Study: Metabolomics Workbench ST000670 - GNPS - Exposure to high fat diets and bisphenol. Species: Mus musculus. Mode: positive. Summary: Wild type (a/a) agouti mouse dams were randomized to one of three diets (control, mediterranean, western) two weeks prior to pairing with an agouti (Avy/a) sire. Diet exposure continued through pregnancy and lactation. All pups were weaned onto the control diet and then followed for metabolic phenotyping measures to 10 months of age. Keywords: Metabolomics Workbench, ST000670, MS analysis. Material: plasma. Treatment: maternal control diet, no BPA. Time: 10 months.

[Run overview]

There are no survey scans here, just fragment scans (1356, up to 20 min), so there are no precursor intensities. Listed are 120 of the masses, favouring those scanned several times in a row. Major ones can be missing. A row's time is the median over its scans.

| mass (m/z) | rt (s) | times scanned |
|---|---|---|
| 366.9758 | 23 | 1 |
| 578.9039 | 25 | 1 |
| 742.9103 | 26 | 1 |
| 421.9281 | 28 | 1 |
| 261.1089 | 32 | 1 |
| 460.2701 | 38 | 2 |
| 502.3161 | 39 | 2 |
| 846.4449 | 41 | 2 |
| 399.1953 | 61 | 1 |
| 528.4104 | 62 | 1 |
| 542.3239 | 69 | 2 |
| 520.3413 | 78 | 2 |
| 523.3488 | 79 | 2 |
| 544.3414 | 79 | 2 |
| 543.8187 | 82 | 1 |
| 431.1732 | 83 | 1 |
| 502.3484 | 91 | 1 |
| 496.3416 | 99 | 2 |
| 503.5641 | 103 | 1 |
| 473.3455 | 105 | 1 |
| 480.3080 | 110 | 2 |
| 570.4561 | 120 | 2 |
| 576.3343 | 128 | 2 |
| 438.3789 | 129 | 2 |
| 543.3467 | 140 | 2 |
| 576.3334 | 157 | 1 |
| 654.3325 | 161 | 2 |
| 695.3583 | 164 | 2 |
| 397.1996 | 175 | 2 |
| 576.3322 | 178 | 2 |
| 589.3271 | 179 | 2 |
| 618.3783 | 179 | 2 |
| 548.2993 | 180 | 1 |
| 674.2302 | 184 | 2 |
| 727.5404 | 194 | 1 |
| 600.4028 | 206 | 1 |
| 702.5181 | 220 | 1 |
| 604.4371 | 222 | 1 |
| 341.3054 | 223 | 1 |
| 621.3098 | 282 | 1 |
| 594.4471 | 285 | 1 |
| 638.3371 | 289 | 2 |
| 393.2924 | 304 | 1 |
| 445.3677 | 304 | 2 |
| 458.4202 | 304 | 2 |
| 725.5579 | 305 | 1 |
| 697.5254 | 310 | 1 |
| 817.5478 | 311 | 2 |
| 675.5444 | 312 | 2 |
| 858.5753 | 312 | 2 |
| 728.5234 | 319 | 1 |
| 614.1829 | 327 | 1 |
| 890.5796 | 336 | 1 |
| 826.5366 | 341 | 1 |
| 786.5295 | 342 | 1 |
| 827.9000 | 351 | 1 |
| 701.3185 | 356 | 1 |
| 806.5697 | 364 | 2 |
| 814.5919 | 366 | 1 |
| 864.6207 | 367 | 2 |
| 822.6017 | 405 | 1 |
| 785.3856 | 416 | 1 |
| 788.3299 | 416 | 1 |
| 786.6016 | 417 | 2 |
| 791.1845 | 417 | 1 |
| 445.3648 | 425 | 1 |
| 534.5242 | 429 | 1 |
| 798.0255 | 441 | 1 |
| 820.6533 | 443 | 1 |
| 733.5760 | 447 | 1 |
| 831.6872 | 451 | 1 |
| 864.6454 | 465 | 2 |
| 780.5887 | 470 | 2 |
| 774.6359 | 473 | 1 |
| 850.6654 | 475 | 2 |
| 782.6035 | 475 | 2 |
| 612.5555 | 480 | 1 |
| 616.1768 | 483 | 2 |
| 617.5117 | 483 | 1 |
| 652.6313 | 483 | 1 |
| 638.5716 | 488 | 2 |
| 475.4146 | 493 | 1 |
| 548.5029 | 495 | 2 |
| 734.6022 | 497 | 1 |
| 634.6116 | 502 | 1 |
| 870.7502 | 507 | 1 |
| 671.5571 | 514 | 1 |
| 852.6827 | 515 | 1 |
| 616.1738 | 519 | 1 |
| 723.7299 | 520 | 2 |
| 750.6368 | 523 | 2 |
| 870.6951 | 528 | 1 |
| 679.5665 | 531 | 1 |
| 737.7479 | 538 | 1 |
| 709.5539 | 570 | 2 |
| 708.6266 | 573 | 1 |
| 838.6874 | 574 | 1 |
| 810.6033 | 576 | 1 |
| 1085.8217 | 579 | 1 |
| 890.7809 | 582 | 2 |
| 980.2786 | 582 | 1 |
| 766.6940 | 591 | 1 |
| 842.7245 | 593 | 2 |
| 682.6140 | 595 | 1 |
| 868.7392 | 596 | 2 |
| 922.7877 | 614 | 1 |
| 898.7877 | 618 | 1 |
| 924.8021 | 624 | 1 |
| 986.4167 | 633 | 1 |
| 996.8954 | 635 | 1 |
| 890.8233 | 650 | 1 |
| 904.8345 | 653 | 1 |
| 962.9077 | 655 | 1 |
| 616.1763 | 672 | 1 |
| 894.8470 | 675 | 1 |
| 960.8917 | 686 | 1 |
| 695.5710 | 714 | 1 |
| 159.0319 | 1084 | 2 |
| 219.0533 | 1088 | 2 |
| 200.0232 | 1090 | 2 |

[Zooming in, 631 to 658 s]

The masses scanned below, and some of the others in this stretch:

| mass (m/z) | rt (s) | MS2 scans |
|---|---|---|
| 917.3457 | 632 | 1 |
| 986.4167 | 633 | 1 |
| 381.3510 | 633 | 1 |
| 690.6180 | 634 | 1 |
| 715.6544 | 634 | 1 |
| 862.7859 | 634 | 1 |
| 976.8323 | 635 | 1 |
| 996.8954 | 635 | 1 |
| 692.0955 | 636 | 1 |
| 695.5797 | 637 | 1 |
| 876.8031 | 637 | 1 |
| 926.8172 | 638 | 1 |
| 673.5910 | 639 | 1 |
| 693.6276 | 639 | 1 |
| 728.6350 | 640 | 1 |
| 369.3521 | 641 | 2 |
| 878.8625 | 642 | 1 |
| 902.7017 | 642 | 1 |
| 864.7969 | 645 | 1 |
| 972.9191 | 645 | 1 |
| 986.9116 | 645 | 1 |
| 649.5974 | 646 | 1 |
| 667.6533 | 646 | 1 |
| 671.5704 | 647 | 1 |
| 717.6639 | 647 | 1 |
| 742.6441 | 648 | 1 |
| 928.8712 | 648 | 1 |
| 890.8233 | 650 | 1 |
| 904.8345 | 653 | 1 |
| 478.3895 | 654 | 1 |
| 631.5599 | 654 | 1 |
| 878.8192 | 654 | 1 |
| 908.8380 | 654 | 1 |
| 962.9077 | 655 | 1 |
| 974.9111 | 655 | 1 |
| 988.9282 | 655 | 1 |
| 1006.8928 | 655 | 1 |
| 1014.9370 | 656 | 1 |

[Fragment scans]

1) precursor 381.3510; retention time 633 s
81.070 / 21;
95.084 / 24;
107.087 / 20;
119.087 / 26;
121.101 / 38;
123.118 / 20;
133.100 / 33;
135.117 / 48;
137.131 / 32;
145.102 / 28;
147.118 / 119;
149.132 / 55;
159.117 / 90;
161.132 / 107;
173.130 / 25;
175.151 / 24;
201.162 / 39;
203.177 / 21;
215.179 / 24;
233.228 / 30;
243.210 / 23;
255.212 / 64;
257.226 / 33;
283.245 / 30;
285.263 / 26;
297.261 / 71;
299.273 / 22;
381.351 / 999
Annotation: Best ion formula, uncertain: C28H45+.
Assigned peaks: 381.351 C28H45+ precursor; 299.273 C22H35+; 257.226 C19H29+; 255.212 C19H27+; 243.210 C18H27+; 233.228 C17H29+; 215.179 C16H23+; 201.162 C15H21+; 161.132 C12H17+; 159.117 C12H15+; 149.132 C11H17+; 147.118 C11H15+; 145.102 C11H13+; 137.131 C10H17+; 135.117 C10H15+; 133.100 C10H13+; 123.118 C9H15+; 121.101 C9H13+; 119.087 C9H11+; 107.087 C8H11+; 81.070 C6H9+

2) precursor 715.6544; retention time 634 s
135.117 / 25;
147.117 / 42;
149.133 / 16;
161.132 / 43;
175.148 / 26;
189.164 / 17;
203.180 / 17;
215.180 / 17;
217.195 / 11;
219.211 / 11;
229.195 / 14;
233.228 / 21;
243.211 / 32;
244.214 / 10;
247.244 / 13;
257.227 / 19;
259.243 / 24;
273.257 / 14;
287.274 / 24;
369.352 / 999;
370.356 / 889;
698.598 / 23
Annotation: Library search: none. Ranked ion formulas (unconfirmed): C42H87N2O6+ 0.29.

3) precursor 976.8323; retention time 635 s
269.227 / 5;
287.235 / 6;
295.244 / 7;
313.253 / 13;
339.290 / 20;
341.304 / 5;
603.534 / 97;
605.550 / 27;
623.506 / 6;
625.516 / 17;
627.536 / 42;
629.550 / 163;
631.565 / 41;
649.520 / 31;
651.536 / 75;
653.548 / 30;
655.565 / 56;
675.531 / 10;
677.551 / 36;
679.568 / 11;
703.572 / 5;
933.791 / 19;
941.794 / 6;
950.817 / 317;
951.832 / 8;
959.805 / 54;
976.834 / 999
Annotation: The ion is C63H110NO6+.
Assigned peaks: 976.834 C63H110NO6+ precursor; 959.805 C63H107O6+; 950.817 C61H108NO6+; 933.791 C61H105O6+; 677.551 C45H73O4+; 655.565 C43H75O4+; 653.548 C43H73O4+; 651.536 C43H71O4+; 649.520 C43H69O4+; 631.565 C41H75O4+; 629.550 C41H73O4+; 627.536 C41H71O4+; 625.516 C41H69O4+; 605.550 C39H73O4+; 603.534 C39H71O4+; 339.290 C21H39O3+; 313.253 C22H33O+

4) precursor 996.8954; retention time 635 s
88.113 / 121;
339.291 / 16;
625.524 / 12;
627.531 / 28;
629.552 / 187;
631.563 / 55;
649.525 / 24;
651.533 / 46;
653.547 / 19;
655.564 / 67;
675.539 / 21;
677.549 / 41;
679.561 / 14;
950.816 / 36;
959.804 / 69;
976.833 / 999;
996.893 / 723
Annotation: Best ion formula, uncertain: C64H118NO6+. A better scan would help confirm this.

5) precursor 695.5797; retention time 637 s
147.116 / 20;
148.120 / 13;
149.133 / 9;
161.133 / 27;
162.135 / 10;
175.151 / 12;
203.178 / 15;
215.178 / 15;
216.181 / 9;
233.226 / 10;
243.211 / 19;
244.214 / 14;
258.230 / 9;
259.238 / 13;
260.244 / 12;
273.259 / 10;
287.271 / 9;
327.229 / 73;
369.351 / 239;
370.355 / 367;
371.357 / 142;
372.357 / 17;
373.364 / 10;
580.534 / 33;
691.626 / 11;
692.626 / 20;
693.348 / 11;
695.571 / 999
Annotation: Tentatively the lipid CE 20:4 (C47H76O2, [M+Na]+). Another ion of the same compound would help confirm this.
Assigned peaks: 695.571 C47H76NaO2+ precursor; 327.229 C20H32NaO2+; 243.211 C18H27+; 161.133 C12H17+; 147.116 C11H15+

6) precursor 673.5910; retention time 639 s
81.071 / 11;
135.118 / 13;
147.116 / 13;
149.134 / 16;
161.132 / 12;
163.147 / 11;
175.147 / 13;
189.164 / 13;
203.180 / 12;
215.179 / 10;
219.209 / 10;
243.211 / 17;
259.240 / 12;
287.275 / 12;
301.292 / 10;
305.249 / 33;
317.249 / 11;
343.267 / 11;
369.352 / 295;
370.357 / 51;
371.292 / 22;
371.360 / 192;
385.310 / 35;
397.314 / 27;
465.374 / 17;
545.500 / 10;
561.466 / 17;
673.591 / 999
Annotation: Likely the lipid CE 20:4 (C47H76O2, [M+H]+).
Assigned peaks: 673.591 C47H77O2+ precursor; 561.466 C39H61O2+; 465.374 C32H49O2+; 385.310 C26H41O2+; 371.292 C25H39O2+; 369.352 C27H45+; 305.249 C20H33O2+; 287.275 C21H35+; 259.240 C19H31+; 243.211 C18H27+; 189.164 C14H21+; 149.134 C11H17+; 147.116 C11H15+; 135.118 C10H15+

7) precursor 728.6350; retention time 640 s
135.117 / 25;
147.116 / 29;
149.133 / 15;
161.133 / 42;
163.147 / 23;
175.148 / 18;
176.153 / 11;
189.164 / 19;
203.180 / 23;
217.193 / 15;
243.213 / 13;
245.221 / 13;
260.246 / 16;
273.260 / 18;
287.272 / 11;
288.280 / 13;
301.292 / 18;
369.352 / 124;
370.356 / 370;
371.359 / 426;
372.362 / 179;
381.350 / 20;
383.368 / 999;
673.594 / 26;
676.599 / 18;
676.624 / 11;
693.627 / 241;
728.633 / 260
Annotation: The ion is C50H82NO2+. A better scan would help confirm this.
Assigned peaks: 728.633 C50H82NO2+ precursor; 383.368 C28H47+; 369.352 C27H45+; 161.133 C12H17+

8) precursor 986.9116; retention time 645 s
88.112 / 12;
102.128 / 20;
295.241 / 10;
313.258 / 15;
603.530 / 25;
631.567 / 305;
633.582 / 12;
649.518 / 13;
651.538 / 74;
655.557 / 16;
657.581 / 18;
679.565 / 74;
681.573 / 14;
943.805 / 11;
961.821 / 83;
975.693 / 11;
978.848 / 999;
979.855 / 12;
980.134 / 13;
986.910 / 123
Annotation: The ion is C63H120NO6+. A better scan would help confirm this. Some main peaks are unassigned, so the spectrum may be mixed.

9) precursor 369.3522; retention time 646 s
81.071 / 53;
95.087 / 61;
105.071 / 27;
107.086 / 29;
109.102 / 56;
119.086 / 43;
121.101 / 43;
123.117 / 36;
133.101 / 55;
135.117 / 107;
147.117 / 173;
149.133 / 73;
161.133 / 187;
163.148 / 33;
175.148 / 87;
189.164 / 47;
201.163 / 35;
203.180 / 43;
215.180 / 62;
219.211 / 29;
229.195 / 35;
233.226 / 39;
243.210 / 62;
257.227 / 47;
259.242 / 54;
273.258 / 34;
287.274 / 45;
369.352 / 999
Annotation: The ion is C27H45+.
Assigned peaks: 369.352 C27H45+ precursor; 287.274 C21H35+; 273.258 C20H33+; 259.242 C19H31+; 257.227 C19H29+; 243.210 C18H27+; 233.226 C17H29+; 229.195 C17H25+; 219.211 C16H27+; 215.180 C16H23+; 203.180 C15H23+; 201.163 C15H21+; 189.164 C14H21+; 175.148 C13H19+; 163.148 C12H19+; 161.133 C12H17+; 149.133 C11H17+; 147.117 C11H15+; 135.117 C10H15+; 133.101 C10H13+; 123.117 C9H15+; 121.101 C9H13+; 119.086 C9H11+; 109.102 C8H13+; 107.086 C8H11+; 105.071 C8H9+; 95.087 C7H11+

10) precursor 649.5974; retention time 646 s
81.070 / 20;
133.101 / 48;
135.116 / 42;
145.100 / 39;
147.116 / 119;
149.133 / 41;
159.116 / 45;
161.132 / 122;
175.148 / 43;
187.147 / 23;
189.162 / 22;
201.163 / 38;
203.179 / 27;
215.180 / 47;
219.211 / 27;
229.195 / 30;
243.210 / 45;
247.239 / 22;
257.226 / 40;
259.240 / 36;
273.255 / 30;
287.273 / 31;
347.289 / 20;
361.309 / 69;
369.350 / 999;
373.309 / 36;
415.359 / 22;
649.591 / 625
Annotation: Tentatively the lipid CE 18:2 (C45H76O2, [M+H]+).
Assigned peaks: 649.591 C45H77O2+ precursor; 369.350 C27H45+; 361.309 C24H41O2+; 257.226 C19H29+; 243.210 C18H27+; 215.180 C16H23+; 175.148 C13H19+; 161.132 C12H17+; 159.116 C12H15+; 149.133 C11H17+; 147.116 C11H15+; 135.116 C10H15+; 133.101 C10H13+

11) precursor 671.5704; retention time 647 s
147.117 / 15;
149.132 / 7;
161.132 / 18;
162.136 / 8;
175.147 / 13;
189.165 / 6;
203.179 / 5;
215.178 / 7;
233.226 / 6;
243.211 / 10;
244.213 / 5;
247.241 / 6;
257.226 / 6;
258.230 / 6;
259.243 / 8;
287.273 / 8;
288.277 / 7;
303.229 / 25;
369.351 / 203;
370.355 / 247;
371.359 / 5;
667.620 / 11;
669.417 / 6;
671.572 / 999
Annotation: Tentatively the lipid CE 18:2 (C45H76O2, [M+Na]+). A better scan would help confirm this.
Assigned peaks: 671.572 C45H76NaO2+ precursor; 303.229 C18H32NaO2+; 243.211 C18H27+; 161.132 C12H17+; 147.117 C11H15+

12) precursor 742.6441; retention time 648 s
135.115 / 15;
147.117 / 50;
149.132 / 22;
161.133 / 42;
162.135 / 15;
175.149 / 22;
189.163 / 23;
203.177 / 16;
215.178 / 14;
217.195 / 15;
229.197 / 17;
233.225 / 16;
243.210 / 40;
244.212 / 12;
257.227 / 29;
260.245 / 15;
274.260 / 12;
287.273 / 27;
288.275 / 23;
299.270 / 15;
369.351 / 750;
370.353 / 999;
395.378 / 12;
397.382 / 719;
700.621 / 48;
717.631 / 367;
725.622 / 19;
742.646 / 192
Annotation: Best ion formula, uncertain: C51H84NO2+. A better scan would help confirm this.
Assigned peaks: 742.646 C51H84NO2+ precursor; 397.382 C29H49+; 369.351 C27H45+; 161.133 C12H17+; 147.117 C11H15+

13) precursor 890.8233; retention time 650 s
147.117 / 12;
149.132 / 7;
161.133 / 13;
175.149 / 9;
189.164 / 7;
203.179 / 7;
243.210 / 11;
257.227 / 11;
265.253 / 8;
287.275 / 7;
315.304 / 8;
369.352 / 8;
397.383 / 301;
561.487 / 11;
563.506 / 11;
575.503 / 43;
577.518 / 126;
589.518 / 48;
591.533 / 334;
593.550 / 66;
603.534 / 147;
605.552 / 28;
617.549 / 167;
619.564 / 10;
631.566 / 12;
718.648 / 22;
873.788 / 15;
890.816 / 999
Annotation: Ion C56H108NO6+, likely [M+NH4]+ of C56H104O6; structure open.
Assigned peaks: 890.816 C56H108NO6+ precursor; 873.788 C56H105O6+; 617.549 C40H73O4+; 605.552 C39H73O4+; 603.534 C39H71O4+; 593.550 C38H73O4+; 591.533 C38H71O4+; 589.518 C38H69O4+; 577.518 C37H69O4+; 575.503 C37H67O4+; 397.383 C29H49+

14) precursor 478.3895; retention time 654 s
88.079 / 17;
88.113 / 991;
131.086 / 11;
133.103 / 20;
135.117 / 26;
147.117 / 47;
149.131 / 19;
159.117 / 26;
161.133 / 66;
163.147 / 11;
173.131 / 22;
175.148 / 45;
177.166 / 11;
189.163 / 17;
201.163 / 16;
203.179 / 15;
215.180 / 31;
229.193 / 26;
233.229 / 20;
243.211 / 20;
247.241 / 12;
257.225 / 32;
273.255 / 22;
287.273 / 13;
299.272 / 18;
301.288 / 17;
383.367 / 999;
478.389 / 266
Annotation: Best ion formula, uncertain: C29H52NO4+.
Assigned peaks: 478.389 C29H52NO4+ precursor; 383.367 C28H47+; 175.148 C13H19+; 161.133 C12H17+; 147.117 C11H15+; 88.113 C5H14N+

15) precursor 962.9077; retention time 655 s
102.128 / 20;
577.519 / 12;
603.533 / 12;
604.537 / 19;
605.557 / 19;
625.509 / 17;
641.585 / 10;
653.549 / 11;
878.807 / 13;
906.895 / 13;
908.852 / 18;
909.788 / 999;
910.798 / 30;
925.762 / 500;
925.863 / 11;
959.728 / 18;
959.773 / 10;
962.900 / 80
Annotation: Best ion formula, uncertain: C61H120NO6+.

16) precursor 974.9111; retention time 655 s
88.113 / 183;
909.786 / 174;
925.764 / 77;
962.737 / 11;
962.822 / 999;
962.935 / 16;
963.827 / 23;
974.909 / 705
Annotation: Best ion formula, uncertain: C62H120NO6+. A better scan would help confirm this. Some main peaks are unassigned, so the spectrum may be mixed.

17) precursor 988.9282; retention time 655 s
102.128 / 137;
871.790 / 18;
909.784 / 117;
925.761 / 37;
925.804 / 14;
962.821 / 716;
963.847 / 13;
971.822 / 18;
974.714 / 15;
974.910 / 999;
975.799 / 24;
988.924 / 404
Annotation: Best ion formula, uncertain: C63H122NO6+.
Assigned peaks: 988.924 C63H122NO6+ precursor; 974.910 C62H120NO6+

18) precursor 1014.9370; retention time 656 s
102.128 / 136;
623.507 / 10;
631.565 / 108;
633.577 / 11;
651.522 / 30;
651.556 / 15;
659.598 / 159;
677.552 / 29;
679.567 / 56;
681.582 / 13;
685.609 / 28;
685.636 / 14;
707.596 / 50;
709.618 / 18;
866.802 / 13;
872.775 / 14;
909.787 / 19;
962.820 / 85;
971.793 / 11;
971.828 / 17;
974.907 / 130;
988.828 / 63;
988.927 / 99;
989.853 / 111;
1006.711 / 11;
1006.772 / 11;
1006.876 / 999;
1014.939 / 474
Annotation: The ion is C65H124NO6+.

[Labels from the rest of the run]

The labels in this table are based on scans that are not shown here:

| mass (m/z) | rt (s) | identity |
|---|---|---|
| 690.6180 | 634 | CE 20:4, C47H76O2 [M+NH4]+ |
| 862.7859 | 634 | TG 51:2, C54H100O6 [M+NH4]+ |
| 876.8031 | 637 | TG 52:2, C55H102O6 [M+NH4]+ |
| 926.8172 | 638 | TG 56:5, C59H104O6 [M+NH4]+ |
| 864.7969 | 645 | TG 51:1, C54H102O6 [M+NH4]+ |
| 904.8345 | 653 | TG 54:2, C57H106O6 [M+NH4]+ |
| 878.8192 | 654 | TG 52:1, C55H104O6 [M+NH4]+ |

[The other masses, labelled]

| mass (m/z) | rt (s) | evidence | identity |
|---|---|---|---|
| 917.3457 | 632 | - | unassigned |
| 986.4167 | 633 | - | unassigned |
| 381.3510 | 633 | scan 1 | tentatively C28H45+ |
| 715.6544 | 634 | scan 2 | unassigned |
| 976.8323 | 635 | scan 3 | C63H110NO6+ |
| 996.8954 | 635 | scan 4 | tentatively C64H118NO6+ |
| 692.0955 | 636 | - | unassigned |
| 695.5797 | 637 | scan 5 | tentatively CE 20:4, C47H76O2 [M+Na]+ |
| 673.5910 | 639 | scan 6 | likely CE 20:4, C47H76O2 [M+H]+ |
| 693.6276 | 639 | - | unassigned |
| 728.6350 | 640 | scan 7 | probably C50H82NO2+ |
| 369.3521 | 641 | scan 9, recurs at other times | C27H45+ (perhaps background, or a peak's tail) |
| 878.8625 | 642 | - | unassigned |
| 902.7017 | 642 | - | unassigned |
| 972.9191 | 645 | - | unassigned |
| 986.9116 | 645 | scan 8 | probably C63H120NO6+ (the spectrum may be mixed) |
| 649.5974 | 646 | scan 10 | tentatively CE 18:2, C45H76O2 [M+H]+ |
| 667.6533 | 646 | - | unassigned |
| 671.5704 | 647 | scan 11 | tentatively CE 18:2, C45H76O2 [M+Na]+ |
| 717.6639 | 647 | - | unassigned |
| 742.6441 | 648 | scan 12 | tentatively C51H84NO2+ |
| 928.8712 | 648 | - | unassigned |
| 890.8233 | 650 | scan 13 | probably C56H104O6 [M+NH4]+ |
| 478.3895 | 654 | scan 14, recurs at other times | tentatively C29H52NO4+ (perhaps background, or a peak's tail) |
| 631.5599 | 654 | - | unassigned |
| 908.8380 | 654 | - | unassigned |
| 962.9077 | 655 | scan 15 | tentatively C61H120NO6+ |
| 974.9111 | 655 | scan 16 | tentatively C62H120NO6+ (the spectrum may be mixed) |
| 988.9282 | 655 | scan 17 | tentatively C63H122NO6+ |
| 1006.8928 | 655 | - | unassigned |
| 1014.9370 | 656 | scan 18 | probably C65H124NO6+ |